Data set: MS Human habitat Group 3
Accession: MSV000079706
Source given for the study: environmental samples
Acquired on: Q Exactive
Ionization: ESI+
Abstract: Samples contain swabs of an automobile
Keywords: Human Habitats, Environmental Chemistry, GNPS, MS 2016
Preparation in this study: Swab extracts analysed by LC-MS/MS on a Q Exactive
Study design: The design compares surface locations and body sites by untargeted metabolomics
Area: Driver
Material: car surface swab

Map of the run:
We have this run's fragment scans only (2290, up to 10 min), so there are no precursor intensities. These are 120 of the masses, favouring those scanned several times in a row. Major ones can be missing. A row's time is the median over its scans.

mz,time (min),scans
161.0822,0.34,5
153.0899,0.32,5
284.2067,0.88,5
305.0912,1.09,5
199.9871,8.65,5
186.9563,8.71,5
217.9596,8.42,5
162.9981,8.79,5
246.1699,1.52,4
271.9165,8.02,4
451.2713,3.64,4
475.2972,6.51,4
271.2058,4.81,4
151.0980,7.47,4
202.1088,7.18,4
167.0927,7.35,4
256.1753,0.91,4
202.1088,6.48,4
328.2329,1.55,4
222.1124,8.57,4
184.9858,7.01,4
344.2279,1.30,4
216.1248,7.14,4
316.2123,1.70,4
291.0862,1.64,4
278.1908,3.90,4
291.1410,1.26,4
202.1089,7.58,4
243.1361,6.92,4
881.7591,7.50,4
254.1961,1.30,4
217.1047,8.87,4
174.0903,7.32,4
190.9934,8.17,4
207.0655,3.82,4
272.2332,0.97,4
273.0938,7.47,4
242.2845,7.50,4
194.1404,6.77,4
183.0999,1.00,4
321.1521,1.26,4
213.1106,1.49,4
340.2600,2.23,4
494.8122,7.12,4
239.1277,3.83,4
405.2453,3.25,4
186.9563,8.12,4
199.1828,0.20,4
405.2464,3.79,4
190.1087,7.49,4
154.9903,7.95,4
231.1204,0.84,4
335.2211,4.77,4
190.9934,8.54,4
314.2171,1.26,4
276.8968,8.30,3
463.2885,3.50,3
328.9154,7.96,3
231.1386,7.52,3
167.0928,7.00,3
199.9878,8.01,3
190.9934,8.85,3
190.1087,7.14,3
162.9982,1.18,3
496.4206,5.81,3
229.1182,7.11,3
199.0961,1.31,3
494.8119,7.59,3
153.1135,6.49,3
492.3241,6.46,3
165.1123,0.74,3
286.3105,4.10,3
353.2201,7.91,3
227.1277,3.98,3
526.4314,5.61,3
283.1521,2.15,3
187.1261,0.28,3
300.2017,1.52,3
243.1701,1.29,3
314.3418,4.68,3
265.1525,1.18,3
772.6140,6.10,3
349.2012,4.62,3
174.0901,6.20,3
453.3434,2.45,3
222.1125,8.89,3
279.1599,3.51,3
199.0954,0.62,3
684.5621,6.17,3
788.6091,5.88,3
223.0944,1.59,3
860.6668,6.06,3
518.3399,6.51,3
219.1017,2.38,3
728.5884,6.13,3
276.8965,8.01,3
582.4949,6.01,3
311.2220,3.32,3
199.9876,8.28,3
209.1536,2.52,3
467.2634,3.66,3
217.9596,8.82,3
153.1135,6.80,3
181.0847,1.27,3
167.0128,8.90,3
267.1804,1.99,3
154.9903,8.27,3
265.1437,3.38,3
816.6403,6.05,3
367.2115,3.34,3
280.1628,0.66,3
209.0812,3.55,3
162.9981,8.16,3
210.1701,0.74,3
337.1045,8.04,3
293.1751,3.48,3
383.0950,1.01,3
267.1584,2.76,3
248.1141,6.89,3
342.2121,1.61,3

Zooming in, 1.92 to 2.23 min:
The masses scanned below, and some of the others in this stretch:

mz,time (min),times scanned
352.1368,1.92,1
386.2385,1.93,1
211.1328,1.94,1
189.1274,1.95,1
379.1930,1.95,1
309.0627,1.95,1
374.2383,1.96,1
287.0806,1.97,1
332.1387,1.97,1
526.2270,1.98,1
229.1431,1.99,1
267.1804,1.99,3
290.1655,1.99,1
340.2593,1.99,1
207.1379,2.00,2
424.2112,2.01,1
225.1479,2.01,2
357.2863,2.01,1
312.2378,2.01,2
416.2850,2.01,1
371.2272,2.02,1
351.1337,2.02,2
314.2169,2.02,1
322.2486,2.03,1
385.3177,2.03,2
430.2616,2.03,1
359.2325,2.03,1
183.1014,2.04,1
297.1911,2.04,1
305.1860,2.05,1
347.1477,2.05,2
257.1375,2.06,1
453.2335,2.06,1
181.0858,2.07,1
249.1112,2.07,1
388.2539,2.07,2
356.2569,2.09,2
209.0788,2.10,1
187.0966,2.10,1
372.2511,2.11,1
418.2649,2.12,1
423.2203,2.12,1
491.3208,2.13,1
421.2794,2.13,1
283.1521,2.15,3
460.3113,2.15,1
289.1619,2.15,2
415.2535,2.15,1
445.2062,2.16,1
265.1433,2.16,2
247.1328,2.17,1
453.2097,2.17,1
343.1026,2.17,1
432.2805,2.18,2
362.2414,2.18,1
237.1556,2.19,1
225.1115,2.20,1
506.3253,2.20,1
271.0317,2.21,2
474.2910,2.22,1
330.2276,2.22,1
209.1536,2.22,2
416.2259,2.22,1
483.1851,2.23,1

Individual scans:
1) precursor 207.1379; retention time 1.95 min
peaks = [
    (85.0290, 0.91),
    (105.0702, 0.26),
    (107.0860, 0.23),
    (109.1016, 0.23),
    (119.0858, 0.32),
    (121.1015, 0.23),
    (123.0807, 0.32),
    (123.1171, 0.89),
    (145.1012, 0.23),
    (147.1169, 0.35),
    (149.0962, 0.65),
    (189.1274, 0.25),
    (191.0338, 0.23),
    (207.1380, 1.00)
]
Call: Ion formula C13H19O2+; adduct and structure open. (p = 0.99).
Assigned peaks: 207.1380 C13H19O2+ precursor; 189.1274 C13H17O+ loss of H2O; 149.0962 C10H13O+ loss of C3H6O; 147.1169 C11H15+ loss of C2H4O2; 145.1012 C11H13+ loss of C2H6O2; 123.1171 C9H15+ loss of C4H4O2; 123.0807 C8H11O+ loss of C5H8O; 121.1015 C9H13+ loss of C4H6O2; 119.0858 C9H11+ loss of C4H8O2; 109.1016 C8H13+ loss of C5H6O2; 107.0860 C8H11+; 105.0702 C8H9+; 85.0290 C4H5O2+

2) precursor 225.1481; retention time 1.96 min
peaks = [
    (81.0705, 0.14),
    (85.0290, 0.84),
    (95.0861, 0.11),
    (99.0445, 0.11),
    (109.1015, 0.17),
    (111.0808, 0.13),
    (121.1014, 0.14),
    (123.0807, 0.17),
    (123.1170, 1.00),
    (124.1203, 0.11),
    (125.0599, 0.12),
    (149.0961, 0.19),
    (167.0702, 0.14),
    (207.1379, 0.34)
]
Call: Ion formula C13H21O3+; adduct and structure open. (p = 1.00).
Assigned peaks: 207.1379 C13H19O2+ loss of H2O; 167.0702 C9H11O3+ loss of C4H10; 149.0961 C10H13O+ loss of C3H8O2; 125.0599 C7H9O2+; 123.1170 C9H15+; 123.0807 C8H11O+; 121.1014 C9H13+; 111.0808 C7H11O+; 109.1015 C8H13+; 99.0445 C5H7O2+; 95.0861 C7H11+; 85.0290 C4H5O2+; 81.0705 C6H9+

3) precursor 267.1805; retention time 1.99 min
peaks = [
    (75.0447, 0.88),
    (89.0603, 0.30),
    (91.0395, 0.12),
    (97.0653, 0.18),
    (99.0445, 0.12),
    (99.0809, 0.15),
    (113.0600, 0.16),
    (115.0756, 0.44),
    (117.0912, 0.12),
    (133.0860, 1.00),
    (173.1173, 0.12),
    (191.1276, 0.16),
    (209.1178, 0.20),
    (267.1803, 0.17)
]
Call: Ion C12H27O6+, likely [M+H]+ of C12H26O6; structure open. (p = 0.94).
Assigned peaks: 267.1803 C12H27O6+ precursor; 191.1276 C9H19O4+ loss of C3H8O2; 173.1173 C9H17O3+; 117.0912 C6H13O2+; 115.0756 C6H11O2+; 113.0600 C6H9O2+; 99.0809 C6H11O+; 99.0445 C5H7O2+; 97.0653 C6H9O+; 91.0395 C3H7O3+; 89.0603 C4H9O2+; 75.0447 C3H7O2+

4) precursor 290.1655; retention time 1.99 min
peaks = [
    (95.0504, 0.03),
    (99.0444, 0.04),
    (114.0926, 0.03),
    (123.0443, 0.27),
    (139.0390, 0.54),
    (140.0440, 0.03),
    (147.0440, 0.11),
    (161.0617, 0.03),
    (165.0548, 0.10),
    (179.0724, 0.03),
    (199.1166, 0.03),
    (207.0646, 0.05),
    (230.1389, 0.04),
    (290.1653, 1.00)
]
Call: No formula scored well. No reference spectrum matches.

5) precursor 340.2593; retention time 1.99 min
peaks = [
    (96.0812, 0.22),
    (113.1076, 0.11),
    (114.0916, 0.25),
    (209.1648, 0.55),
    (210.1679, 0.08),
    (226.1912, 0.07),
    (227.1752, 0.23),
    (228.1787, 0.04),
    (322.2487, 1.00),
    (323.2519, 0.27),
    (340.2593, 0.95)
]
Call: Ion formula C18H34N3O3+; adduct and structure open. (p = 0.99). Class: Lactams.
Assigned peaks: 340.2593 C18H34N3O3+ precursor; 322.2487 C18H32N3O2+ loss of H2O; 227.1752 C12H23N2O2+; 226.1912 C12H24N3O+; 209.1648 C12H21N2O+; 114.0916 C6H12NO+; 113.1076 C6H13N2+; 96.0812 C6H10N+

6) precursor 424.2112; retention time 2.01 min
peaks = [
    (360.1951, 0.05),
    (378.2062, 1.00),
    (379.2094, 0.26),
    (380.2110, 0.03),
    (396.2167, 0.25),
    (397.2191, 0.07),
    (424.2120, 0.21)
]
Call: Best ion formula, uncertain: C25H30NO5+. (p = 0.63).
Assigned peaks: 424.2120 C25H30NO5+ precursor; 396.2167 C24H30NO4+ loss of CO; 378.2062 C24H28NO3+ loss of CH2O2; 360.1951 C24H26NO2+ loss of CH2O2 + H2O

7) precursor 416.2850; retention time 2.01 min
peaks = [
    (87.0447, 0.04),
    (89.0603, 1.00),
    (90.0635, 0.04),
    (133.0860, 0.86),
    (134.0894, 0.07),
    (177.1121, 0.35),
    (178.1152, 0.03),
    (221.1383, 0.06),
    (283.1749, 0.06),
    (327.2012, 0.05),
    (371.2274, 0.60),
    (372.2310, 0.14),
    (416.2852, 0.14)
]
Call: Ion C18H42NO9+, likely [M+NH4]+ of C18H38O9; structure open. (p = 0.84).
Assigned peaks: 416.2852 C18H42NO9+ precursor; 371.2274 C16H35O9+ loss of C2H7N; 327.2012 C14H31O8+ loss of C4H11NO; 283.1749 C12H27O7+; 221.1383 C10H21O5+; 177.1121 C8H17O4+; 89.0603 C4H9O2+; 87.0447 C4H7O2+
Candidates for C18H38O9 [M+NH4]+, with the chance of each: 3,6,9,12,15,18,21,24-octaoxahexacosan-1-ol, CCOCCOCCOCCOCCOCCOCCOCCOCCO: 0.41; not listed: 0.59

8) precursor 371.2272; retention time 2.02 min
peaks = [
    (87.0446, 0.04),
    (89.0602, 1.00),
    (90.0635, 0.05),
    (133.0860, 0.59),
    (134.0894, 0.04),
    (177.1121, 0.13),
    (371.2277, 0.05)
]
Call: Octaethylene glycol, OCCOCCOCCOCCOCCOCCOCCOCCO; C16H34O9, [M+H]+. No standard was run. (p = 0.92). Class: Organooxygen compounds.
Assigned peaks: 371.2277 C16H35O9+ precursor; 177.1121 C8H17O4+ (piece *CCOCCOCCOCCO); 89.0602 C4H9O2+ (piece *CCOCCO); 87.0446 C4H7O2+
Candidates for C16H34O9 [M+H]+, with the chance of each: Octaethylene glycol, OCCOCCOCCOCCOCCOCCOCCOCCO: 0.92; not listed: 0.08

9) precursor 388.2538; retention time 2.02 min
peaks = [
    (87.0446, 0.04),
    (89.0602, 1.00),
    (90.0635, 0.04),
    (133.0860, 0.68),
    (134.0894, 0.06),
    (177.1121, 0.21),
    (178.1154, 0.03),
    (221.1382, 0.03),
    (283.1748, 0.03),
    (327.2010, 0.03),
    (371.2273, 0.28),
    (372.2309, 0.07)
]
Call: Appears at about the same time as scan 8, and together they fit one molecule, C16H34O9, as [M+H]+ there and [M+NH4]+ here. Octaethylene glycol, OCCOCCOCCOCCOCCOCCOCCOCCO; C16H34O9, [M+NH4]+. No standard was run. (p = 0.90).
Assigned peaks: 371.2273 C16H35O9+ loss of NH3; 177.1121 C8H17O4+ (piece *CCOCCOCCOCCO); 89.0602 C4H9O2+ (piece *CCOCCO)
Candidates for C16H34O9 [M+NH4]+, with the chance of each: Octaethylene glycol, OCCOCCOCCOCCOCCOCCOCCOCCO: 0.90; not listed: 0.10

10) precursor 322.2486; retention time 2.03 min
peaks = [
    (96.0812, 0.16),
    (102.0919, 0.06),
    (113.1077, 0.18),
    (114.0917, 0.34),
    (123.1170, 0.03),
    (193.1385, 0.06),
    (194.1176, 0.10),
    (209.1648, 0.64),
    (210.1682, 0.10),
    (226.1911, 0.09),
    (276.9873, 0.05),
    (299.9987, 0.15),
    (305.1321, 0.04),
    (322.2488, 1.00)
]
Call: Best ion formula, uncertain: C18H32N3O2+. A better scan would help confirm this. (p = 0.80).
Assigned peaks: 322.2488 C18H32N3O2+ precursor; 226.1911 C12H24N3O+ loss of C6H8O; 209.1648 C12H21N2O+; 194.1176 C11H16NO2+; 123.1170 C9H15+; 114.0917 C6H12NO+; 113.1077 C6H13N2+; 102.0919 C5H12NO+; 96.0812 C6H10N+

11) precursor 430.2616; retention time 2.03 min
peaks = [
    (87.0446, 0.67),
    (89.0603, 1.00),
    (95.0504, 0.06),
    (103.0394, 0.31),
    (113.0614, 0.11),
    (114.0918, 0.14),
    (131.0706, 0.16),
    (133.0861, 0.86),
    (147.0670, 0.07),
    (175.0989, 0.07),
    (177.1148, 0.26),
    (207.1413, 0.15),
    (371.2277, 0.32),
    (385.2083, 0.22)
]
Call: Likely magnesium adduct ion: MgC16H39N4O6Na+. (p = 0.55)

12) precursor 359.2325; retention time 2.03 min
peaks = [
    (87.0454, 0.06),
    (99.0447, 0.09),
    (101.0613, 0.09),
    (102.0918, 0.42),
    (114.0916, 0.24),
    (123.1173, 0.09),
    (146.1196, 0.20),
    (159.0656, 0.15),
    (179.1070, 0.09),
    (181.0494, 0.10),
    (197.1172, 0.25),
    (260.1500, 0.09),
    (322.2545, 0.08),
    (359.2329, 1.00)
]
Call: Best ion formula, uncertain: C21H31N2O3+.

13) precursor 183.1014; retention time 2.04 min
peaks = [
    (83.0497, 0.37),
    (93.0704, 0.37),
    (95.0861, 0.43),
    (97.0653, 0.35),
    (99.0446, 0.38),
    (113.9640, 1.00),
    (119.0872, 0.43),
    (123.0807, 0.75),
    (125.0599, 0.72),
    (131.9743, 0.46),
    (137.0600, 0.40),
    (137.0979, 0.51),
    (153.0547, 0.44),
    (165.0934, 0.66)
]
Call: Ion C10H15O3+, likely [M+H]+ of C10H14O3; structure open. (p = 0.80).
Assigned peaks: 153.0547 C8H9O3+ loss of C2H6; 137.0600 C8H9O2+ loss of C2H6O; 125.0599 C7H9O2+ loss of C3H6O; 123.0807 C8H11O+ loss of C2H4O2; 99.0446 C5H7O2+ loss of C5H8O; 97.0653 C6H9O+ loss of C4H6O2; 95.0861 C7H11+ loss of C3H4O3; 93.0704 C7H9+ loss of C3H6O3; 83.0497 C5H7O+

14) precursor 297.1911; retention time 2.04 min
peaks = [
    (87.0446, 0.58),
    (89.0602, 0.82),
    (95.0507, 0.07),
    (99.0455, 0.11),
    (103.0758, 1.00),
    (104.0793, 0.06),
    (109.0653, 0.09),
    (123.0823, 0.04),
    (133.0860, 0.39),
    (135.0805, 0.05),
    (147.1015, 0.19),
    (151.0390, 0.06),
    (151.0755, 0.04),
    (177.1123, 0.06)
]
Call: [M+H]+ of C13H28O7; best candidate, uncertain: hexaethylene glycol monomethyl ether, COCCOCCOCCOCCOCCOCCO. (p = 0.60).
Assigned peaks: 177.1123 C8H17O4+; 151.0755 C9H11O2+; 147.1015 C7H15O3+; 135.0805 C9H11O+; 109.0653 C7H9O+; 103.0758 C5H11O2+; 89.0602 C4H9O2+; 87.0446 C4H7O2+
Candidates for C13H28O7 [M+H]+, with the chance of each: hexaethylene glycol monomethyl ether, COCCOCCOCCOCCOCCOCCO: 0.60; not listed: 0.40

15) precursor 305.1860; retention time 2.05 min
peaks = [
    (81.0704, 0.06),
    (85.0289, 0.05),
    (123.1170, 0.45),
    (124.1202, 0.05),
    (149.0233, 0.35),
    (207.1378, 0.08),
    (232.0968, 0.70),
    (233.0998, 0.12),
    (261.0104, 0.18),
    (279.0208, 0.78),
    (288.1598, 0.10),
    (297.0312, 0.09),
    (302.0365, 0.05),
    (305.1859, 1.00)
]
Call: Ion formula C17H25N2O3+; adduct and structure open. (p = 0.94).
Assigned peaks: 305.1859 C17H25N2O3+ precursor; 288.1598 C17H22NO3+ loss of NH3; 232.0968 C13H14NO3+ loss of C4H11N; 207.1378 C13H19O2+ loss of C4H6N2O; 149.0233 C8H5O3+; 123.1170 C9H15+; 85.0289 C4H5O2+; 81.0704 C6H9+

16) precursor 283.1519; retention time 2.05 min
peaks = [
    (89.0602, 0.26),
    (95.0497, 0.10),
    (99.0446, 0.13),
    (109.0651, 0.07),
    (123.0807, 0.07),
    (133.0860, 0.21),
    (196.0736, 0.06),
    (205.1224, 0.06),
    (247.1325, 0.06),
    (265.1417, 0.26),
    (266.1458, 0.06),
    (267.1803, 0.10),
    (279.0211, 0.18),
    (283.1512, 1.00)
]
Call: Ion C13H24NaO5+, likely [M+Na]+ of C13H24O5; structure open. A better scan would help confirm this. (p = 0.78).
Assigned peaks: 283.1512 C13H24NaO5+ precursor; 265.1417 C13H22NaO4+ loss of H2O; 205.1224 C13H17O2+; 123.0807 C8H11O+; 109.0651 C7H9O+; 99.0446 C5H7O2+; 95.0497 C6H7O+; 89.0602 C4H9O2+

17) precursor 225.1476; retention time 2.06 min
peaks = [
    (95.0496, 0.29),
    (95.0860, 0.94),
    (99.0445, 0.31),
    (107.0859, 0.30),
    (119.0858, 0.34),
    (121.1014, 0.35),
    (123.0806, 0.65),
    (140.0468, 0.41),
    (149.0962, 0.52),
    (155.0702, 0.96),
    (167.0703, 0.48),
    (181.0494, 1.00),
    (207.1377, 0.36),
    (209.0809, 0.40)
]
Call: Ion C13H21O3+, likely [M+H]+ of C13H20O3; structure open. (p = 0.95).
Assigned peaks: 207.1377 C13H19O2+ loss of H2O; 167.0703 C9H11O3+ loss of C4H10; 155.0702 C8H11O3+ loss of C5H10; 149.0962 C10H13O+ loss of C3H8O2; 140.0468 C7H8O3+•; 123.0806 C8H11O+; 121.1014 C9H13+; 119.0858 C9H11+; 107.0859 C8H11+; 99.0445 C5H7O2+; 95.0860 C7H11+; 95.0496 C6H7O+

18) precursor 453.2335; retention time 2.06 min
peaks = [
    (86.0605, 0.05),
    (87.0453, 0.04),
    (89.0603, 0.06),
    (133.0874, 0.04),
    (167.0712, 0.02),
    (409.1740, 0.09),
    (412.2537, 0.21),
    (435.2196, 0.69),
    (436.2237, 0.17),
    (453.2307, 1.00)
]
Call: Small ions: 89.0603 C4H9O2+, 86.0605 C4H8NO+. No formula scored well. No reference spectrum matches.

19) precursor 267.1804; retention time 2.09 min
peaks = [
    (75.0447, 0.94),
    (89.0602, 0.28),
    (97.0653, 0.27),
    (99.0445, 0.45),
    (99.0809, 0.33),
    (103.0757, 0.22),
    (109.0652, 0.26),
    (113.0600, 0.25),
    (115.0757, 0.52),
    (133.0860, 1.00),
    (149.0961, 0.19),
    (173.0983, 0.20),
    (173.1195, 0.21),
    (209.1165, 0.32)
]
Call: Ion C12H27O6+, likely [M+H]+ of C12H26O6; structure open. (p = 0.98).
Assigned peaks: 149.0961 C10H13O+; 115.0757 C6H11O2+; 113.0600 C6H9O2+; 109.0652 C7H9O+; 103.0757 C5H11O2+; 99.0809 C6H11O+; 99.0445 C5H7O2+; 97.0653 C6H9O+; 89.0602 C4H9O2+; 75.0447 C3H7O2+

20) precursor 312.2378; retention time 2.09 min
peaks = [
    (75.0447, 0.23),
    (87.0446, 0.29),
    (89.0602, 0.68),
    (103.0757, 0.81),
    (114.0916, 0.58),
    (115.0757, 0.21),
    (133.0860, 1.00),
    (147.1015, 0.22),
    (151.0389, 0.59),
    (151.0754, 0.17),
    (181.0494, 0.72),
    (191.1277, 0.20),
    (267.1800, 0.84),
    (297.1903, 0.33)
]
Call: Best ion formula, uncertain: C14H34NO6+. (p = 0.78).
Assigned peaks: 267.1800 C12H27O6+ loss of C2H7N; 151.0754 C9H11O2+; 147.1015 C7H15O3+; 115.0757 C6H11O2+; 103.0757 C5H11O2+; 89.0602 C4H9O2+; 87.0446 C4H7O2+; 75.0447 C3H7O2+

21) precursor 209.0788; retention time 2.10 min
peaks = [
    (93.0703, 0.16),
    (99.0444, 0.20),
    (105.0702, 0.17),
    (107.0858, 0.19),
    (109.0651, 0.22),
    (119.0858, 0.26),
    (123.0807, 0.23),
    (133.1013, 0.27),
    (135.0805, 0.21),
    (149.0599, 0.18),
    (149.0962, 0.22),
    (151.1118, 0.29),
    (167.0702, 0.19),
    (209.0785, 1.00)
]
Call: Small ions: 123.0807 C8H11O+, 109.0651 C7H9O+, 107.0858 C8H11+, 99.0444 C5H7O2+, 93.0703 C7H9+. No formula scored well. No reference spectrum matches.

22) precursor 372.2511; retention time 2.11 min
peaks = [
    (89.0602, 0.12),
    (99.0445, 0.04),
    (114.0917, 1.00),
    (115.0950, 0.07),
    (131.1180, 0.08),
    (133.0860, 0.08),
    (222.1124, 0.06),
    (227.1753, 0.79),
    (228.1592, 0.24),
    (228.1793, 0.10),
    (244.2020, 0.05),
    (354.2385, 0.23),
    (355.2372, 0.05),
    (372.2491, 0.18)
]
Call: Best ion formula, uncertain: C18H34N3O5+. (p = 0.76).
Assigned peaks: 372.2491 C18H34N3O5+ precursor; 354.2385 C18H32N3O4+ loss of H2O; 244.2020 C12H26N3O2+; 228.1592 C12H22NO3+; 227.1753 C12H23N2O2+; 131.1180 C6H15N2O+; 114.0917 C6H12NO+; 99.0445 C5H7O2+

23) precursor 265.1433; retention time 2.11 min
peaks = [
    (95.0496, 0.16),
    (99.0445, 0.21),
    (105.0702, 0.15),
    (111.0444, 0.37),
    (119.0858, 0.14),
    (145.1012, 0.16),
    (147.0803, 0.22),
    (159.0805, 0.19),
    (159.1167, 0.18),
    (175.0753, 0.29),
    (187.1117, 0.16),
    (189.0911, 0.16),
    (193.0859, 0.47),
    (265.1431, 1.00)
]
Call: Ion formula C15H21O4+; adduct and structure open. (p = 1.00).
Assigned peaks: 265.1431 C15H21O4+ precursor; 193.0859 C11H13O3+ loss of C4H8O; 189.0911 C12H13O2+ loss of C3H8O2; 187.1117 C13H15O+ loss of C2H6O3; 175.0753 C11H11O2+ loss of C4H10O2; 159.1167 C12H15+; 159.0805 C11H11O+; 147.0803 C10H11O+; 145.1012 C11H13+; 119.0858 C9H11+; 111.0444 C6H7O2+; 105.0702 C8H9+; 99.0445 C5H7O2+; 95.0496 C6H7O+

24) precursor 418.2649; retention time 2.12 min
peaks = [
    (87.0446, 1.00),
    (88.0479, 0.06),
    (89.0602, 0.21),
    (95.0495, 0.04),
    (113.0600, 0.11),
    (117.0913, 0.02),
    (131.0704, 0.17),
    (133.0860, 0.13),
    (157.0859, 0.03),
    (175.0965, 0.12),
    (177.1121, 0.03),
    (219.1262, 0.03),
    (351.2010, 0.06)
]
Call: Tentatively COC(O)COCCOCCOCCOCCOCCOCCOCCO or a related isomer (C17H36O10, [M+NH4]+). (p = 0.51).
Assigned peaks: 351.2010 C16H31O8+; 175.0965 C8H15O4+; 131.0704 C6H11O3+; 113.0600 C6H9O2+; 95.0495 C6H7O+; 89.0602 C4H9O2+; 87.0446 C4H7O2+
Candidates for C17H36O10 [M+NH4]+, with the chance of each: COC(O)COCCOCCOCCOCCOCCOCCOCCO: 0.17; not listed: 0.83

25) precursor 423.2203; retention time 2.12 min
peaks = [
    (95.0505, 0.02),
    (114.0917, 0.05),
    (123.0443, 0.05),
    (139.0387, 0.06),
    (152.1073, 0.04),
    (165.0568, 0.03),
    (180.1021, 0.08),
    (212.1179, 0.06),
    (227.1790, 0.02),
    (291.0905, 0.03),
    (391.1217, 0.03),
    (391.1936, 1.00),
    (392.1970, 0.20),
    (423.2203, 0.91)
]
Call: Elutes with scan 24, and the two masses fit one molecule, C17H36O10, as [M+NH4]+ there and [M+Na]+ here. So this ion is probably C17H36NaO10+.
Assigned peaks: 423.2203 C17H36NaO10+ precursor; 391.1936 C16H32NaO9+ loss of CH4O; 139.0387 C7H7O3+; 123.0443 C7H7O2+

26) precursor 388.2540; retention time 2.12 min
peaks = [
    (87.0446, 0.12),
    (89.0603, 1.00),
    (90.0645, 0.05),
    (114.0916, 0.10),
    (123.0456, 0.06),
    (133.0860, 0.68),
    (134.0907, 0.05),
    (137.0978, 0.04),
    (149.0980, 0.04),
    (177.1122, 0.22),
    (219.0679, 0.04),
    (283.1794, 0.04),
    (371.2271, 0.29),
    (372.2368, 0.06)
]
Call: Comes out with scan 8, and together they fit one molecule, C16H34O9, as [M+H]+ there and [M+NH4]+ here. [M+NH4]+ of C16H34O9, probably Octaethylene glycol, OCCOCCOCCOCCOCCOCCOCCOCCO. (p = 0.87).
Assigned peaks: 371.2271 C16H35O9+ loss of NH3; 177.1122 C8H17O4+ (piece *CCOCCOCCOCCO); 89.0603 C4H9O2+ (piece *CCOCCO); 87.0446 C4H7O2+
Candidates for C16H34O9 [M+NH4]+, with the chance of each: Octaethylene glycol, OCCOCCOCCOCCOCCOCCOCCOCCO: 0.87; not listed: 0.13

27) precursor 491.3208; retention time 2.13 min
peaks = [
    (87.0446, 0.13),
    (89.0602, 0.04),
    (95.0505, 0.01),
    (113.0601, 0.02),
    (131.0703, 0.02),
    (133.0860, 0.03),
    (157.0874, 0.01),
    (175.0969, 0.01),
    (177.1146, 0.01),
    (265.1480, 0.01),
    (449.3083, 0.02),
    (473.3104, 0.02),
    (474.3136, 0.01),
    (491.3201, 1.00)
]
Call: Neutral losses: H2O to 473.3104. Small ions: 131.0703 C6H11O3+, 113.0601 C6H9O2+, 89.0602 C4H9O2+, 87.0446 C4H7O2+. Often a marker: 89.0602 (polyethylene glycol unit); isomers are possible. Candidate ion formulas, none certain: C24H44N4NaO5+, score 0.12. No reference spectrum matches.

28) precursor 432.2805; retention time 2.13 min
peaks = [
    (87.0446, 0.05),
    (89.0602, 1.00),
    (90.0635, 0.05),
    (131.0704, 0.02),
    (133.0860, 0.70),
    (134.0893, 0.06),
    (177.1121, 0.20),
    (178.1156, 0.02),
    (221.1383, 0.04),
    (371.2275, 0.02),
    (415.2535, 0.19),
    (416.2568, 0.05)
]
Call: [M+NH4]+ of C18H38O10, probably Nonaethylene glycol, OCCOCCOCCOCCOCCOCCOCCOCCOCCO. (p = 0.88).
Assigned peaks: 415.2535 C18H39O10+ loss of NH3; 177.1121 C8H17O4+ (piece *CCOCCOCCOCCO); 89.0602 C4H9O2+ (piece *CCOCCO); 87.0446 C4H7O2+
Candidates for C18H38O10 [M+NH4]+, with the chance of each: Nonaethylene glycol, OCCOCCOCCOCCOCCOCCOCCOCCOCCO: 0.88; not listed: 0.12

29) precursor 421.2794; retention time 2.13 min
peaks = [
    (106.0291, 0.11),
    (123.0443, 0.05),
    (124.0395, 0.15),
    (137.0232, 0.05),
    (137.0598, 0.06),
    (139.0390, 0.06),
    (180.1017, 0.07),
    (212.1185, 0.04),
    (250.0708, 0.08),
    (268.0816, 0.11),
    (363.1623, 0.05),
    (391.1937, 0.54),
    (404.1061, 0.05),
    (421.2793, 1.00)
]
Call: Best ion formula, uncertain: C20H38N4NaO4+. This ion alone may not settle the call.

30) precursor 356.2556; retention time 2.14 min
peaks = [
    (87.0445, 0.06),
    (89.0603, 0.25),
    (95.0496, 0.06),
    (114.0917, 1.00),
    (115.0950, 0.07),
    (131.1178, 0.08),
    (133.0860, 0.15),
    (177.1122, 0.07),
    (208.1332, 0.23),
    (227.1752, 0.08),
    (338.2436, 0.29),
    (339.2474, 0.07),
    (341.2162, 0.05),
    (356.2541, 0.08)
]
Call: Ion C18H34N3O4+, likely [M+H]+ of C18H33N3O4; structure open. (p = 0.81).
Assigned peaks: 356.2541 C18H34N3O4+ precursor; 338.2436 C18H32N3O3+ loss of H2O; 227.1752 C12H23N2O2+; 208.1332 C12H18NO2+; 131.1178 C6H15N2O+; 114.0917 C6H12NO+; 95.0496 C6H7O+; 87.0445 C4H7O2+
Candidates for C18H33N3O4 [M+H]+, with the chance of each: CC(=O)CCCC(=O)NCCCCCC(=O)NCCCCCC(N)=O (in silico): 0.13; not listed: 0.87

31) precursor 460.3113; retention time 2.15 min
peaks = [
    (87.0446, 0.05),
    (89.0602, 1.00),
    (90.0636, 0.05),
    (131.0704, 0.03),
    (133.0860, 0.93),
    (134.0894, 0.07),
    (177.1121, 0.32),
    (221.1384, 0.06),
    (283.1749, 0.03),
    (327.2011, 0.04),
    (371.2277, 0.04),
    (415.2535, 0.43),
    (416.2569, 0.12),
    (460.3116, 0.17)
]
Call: [M+NH4]+ of C20H42O10; best candidate, uncertain: PEG-10EO, CCOCCOCCOCCOCCOCCOCCOCCOCCOCCO. (p = 0.55). Class: Organooxygen compounds.
Assigned peaks: 460.3116 C20H46NO10+ precursor; 415.2535 C18H39O10+ loss of C2H7N; 371.2277 C16H35O9+ loss of C4H11NO; 221.1384 C10H21O5+; 177.1121 C8H17O4+; 89.0602 C4H9O2+; 87.0446 C4H7O2+
Candidates for C20H42O10 [M+NH4]+, with the chance of each: PEG-10EO, CCOCCOCCOCCOCCOCCOCCOCCOCCOCCO: 0.55; not listed: 0.45

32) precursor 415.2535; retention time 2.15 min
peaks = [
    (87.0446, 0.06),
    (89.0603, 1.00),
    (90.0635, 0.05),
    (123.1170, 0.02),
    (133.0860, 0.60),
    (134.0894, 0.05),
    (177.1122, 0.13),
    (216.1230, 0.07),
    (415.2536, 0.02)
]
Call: Comes out with scan 28, and together they fit one molecule, C18H38O10, as [M+NH4]+ there and [M+H]+ here. [M+H]+ of C18H38O10. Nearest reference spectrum Nonaethylene glycol, OCCOCCOCCOCCOCCOCCOCCOCCOCCO; the fit is partial, so an isomer is as likely.
Assigned peaks: 415.2536 C18H39O10+ precursor; 177.1122 C8H17O4+; 89.0603 C4H9O2+; 87.0446 C4H7O2+

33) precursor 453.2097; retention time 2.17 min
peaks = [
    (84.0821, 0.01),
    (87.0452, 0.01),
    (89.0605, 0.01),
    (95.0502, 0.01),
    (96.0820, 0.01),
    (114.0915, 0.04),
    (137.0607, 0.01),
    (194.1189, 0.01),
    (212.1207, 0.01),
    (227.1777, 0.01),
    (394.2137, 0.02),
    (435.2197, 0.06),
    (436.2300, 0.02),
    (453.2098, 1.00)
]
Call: Elutes with scan 28, and together they fit one molecule, C18H38O10, as [M+NH4]+ there and [M+K]+ here. Going by this scan only: Small ions: 114.0915 C6H12NO+, 89.0605 C4H9O2+. No formula scored well. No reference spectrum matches.

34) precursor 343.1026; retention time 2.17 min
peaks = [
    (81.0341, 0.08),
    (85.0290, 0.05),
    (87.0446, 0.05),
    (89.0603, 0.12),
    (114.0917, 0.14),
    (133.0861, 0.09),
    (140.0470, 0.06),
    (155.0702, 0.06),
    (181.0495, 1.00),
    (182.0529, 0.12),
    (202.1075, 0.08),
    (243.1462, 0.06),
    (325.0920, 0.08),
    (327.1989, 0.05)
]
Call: Tentatively COc1cc(C(=O)OCC2OC(O)C(O)C(O)C2O)cc(OC)c1O or a related isomer (C15H20O10, [M+H-H2O]+). (p = 0.51).
Assigned peaks: 325.0920 C15H17O8+ loss of H2O; 181.0495 C9H9O4+; 155.0702 C8H11O3+; 89.0603 C4H9O2+; 87.0446 C4H7O2+; 85.0290 C4H5O2+; 81.0341 C5H5O+
Candidates for C15H20O10 [M+H-H2O]+, with the chance of each: COc1cc(C(=O)OCC2OC(O)C(O)C(O)C2O)cc(OC)c1O: 0.38; Benzoic acid + 1O, 2MeO, O-Hex, COc1cc(C(=O)OC2OC(CO)C(O)C(O)C2O)cc(OC)c1O: 0.09; not listed: 0.53

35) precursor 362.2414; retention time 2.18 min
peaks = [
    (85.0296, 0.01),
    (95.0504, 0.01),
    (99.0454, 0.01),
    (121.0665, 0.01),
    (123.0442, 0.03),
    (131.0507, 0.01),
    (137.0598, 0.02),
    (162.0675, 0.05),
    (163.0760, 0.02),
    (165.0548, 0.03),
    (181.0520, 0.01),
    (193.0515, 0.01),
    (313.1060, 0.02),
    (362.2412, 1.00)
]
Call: Ion C18H33N3NaO3+, likely [M+Na]+ of C18H33N3O3; structure open. This ion alone may not settle the call. (p = 0.75).
Assigned peaks: 362.2412 C18H33N3NaO3+ precursor; 165.0548 C9H9O3+; 163.0760 C10H11O2+; 162.0675 C10H10O2+•; 137.0598 C8H9O2+; 123.0442 C7H7O2+

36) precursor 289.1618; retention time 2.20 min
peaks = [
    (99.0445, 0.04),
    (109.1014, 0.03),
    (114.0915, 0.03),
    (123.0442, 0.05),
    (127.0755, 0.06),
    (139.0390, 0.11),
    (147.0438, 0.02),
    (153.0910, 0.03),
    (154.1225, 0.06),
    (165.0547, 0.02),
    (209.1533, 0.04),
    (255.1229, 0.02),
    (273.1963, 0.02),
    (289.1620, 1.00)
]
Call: Best ion formula, uncertain: C12H26NaO6+. This ion alone may not settle the call.

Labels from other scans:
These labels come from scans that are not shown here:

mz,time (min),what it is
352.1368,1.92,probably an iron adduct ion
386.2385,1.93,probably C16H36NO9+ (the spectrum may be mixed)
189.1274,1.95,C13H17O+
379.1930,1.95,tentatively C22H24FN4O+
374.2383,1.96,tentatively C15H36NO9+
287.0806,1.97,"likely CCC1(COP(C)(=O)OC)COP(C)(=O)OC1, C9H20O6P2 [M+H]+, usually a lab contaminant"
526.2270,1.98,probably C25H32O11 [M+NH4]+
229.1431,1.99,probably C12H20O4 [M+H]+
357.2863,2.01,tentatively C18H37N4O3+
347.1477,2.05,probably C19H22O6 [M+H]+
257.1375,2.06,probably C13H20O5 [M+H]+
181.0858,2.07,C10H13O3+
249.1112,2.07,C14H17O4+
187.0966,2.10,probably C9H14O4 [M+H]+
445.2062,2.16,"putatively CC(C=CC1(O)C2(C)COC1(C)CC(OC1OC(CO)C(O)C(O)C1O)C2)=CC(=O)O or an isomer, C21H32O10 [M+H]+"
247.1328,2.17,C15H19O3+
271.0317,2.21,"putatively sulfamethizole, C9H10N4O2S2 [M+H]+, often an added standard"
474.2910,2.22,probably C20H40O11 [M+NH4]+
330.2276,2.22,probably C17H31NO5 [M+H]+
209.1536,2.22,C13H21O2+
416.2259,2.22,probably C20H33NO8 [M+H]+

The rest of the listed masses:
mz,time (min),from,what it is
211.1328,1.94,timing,probably [M+H-H2O]+ of the molecule that gives 229.1431 (C12H20O4)
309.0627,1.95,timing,"probably [M+Na]+ of the molecule that gives 287.0806 (likely CCC1(COP(C)(=O)OC)COP(C)(=O)OC1), usually a lab contaminant"
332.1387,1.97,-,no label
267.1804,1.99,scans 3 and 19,probably C12H26O6 [M+H]+
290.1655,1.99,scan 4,no label
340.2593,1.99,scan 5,C18H34N3O3+
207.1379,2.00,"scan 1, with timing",probably [M+H-H2O]+ of the molecule that gives 225.1479 (C13H20O3)
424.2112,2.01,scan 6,tentatively C25H30NO5+
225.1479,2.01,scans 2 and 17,probably C13H20O3 [M+H]+
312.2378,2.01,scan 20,tentatively C14H34NO6+
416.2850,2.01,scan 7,"probably C18H38O9 [M+NH4]+, in a PEG-type series, so probably a contaminant"
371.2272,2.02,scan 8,"Octaethylene glycol, C16H34O9 [M+H]+, usually a lab contaminant"
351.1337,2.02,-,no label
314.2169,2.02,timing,"probably [M+NH4]+ of the molecule that gives 297.1911 (tentatively hexaethylene glycol monomethyl ether), usually a lab contaminant"
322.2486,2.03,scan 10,tentatively C18H32N3O2+
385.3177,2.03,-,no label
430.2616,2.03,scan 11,probably a magnesium adduct ion
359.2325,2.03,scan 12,tentatively C21H31N2O3+
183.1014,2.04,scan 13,probably C10H14O3 [M+H]+
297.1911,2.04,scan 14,"tentatively hexaethylene glycol monomethyl ether, C13H28O7 [M+H]+, usually a lab contaminant"
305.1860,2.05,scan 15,C17H25N2O3+
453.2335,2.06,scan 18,no label
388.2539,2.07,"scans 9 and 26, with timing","probably [M+NH4]+ of the molecule that gives 371.2272 (Octaethylene glycol), usually a lab contaminant"
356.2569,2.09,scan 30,probably C18H33N3O4 [M+H]+
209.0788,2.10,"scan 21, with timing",probably [M+Na]+ of the molecule that gives 187.0966 (C9H14O4)
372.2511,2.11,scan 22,tentatively C18H34N3O5+
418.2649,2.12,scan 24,"tentatively COC(O)COCCOCCOCCOCCOCCOCCOCCO or an isomer, C17H36O10 [M+NH4]+, usually a lab contaminant"
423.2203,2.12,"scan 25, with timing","probably [M+Na]+ of the molecule that gives 418.2649 (tentatively COC(O)COCCOCCOCCOCCOCCOCCOCCO or an isomer), usually a lab contaminant"
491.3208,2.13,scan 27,no label
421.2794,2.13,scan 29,tentatively C20H38N4NaO4+
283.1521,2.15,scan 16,probably C13H24O5 [M+Na]+
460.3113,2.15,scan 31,"tentatively PEG-10EO, C20H42O10 [M+NH4]+, usually a lab contaminant"
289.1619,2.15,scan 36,tentatively C12H26NaO6+
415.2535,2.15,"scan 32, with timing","probably [M+H]+ of the molecule that gives 432.2805 (likely Nonaethylene glycol), usually a lab contaminant"
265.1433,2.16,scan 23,C15H21O4+
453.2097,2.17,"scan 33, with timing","probably [M+K]+ of the molecule that gives 432.2805 (likely Nonaethylene glycol), usually a lab contaminant"
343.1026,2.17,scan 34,"tentatively COc1cc(C(=O)OCC2OC(O)C(O)C(O)C2O)cc(OC)c1O or an isomer, C15H20O10 [M+H-H2O]+"
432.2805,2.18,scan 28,"likely Nonaethylene glycol, C18H38O10 [M+NH4]+, usually a lab contaminant"
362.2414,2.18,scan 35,probably C18H33N3O3 [M+Na]+
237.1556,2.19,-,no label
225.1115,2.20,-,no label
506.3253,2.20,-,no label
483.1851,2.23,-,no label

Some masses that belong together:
- At 1.97 min, 2 masses probably come from one molecule, likely CCC1(COP(C)(=O)OC)COP(C)(=O)OC1 (C9H20O6P2), usually a lab contaminant: 287.0806 [M+H]+ and 309.0627 [M+Na]+.
- At 1.99 min, 2 masses probably come from one molecule, C12H20O4: 229.1431 [M+H]+ and 211.1328 [M+H-H2O]+.
- At 2.01 min, 2 masses probably come from one molecule, C13H20O3: 225.1479 [M+H]+ and 207.1379 [M+H-H2O]+.
- At 2.02 min, 2 masses probably come from one molecule, Octaethylene glycol (C16H34O9), usually a lab contaminant: 371.2272 [M+H]+ and 388.2539 [M+NH4]+.
- At 2.04 min, 2 masses probably come from one molecule, tentatively hexaethylene glycol monomethyl ether (C13H28O7), usually a lab contaminant: 297.1911 [M+H]+ and 314.2169 [M+NH4]+.
- At 2.10 min, 2 masses probably come from one molecule, C9H14O4: 187.0966 [M+H]+ and 209.0788 [M+Na]+.
- At 2.12 min, 2 masses probably come from one molecule, tentatively COC(O)COCCOCCOCCOCCOCCOCCOCCO or an isomer (C17H36O10), usually a lab contaminant: 418.2649 [M+NH4]+ and 423.2203 [M+Na]+.
- At 2.18 min, 3 masses probably come from one molecule, likely Nonaethylene glycol (C18H38O10), usually a lab contaminant: 432.2805 [M+NH4]+, 415.2535 [M+H]+ and 453.2097 [M+K]+.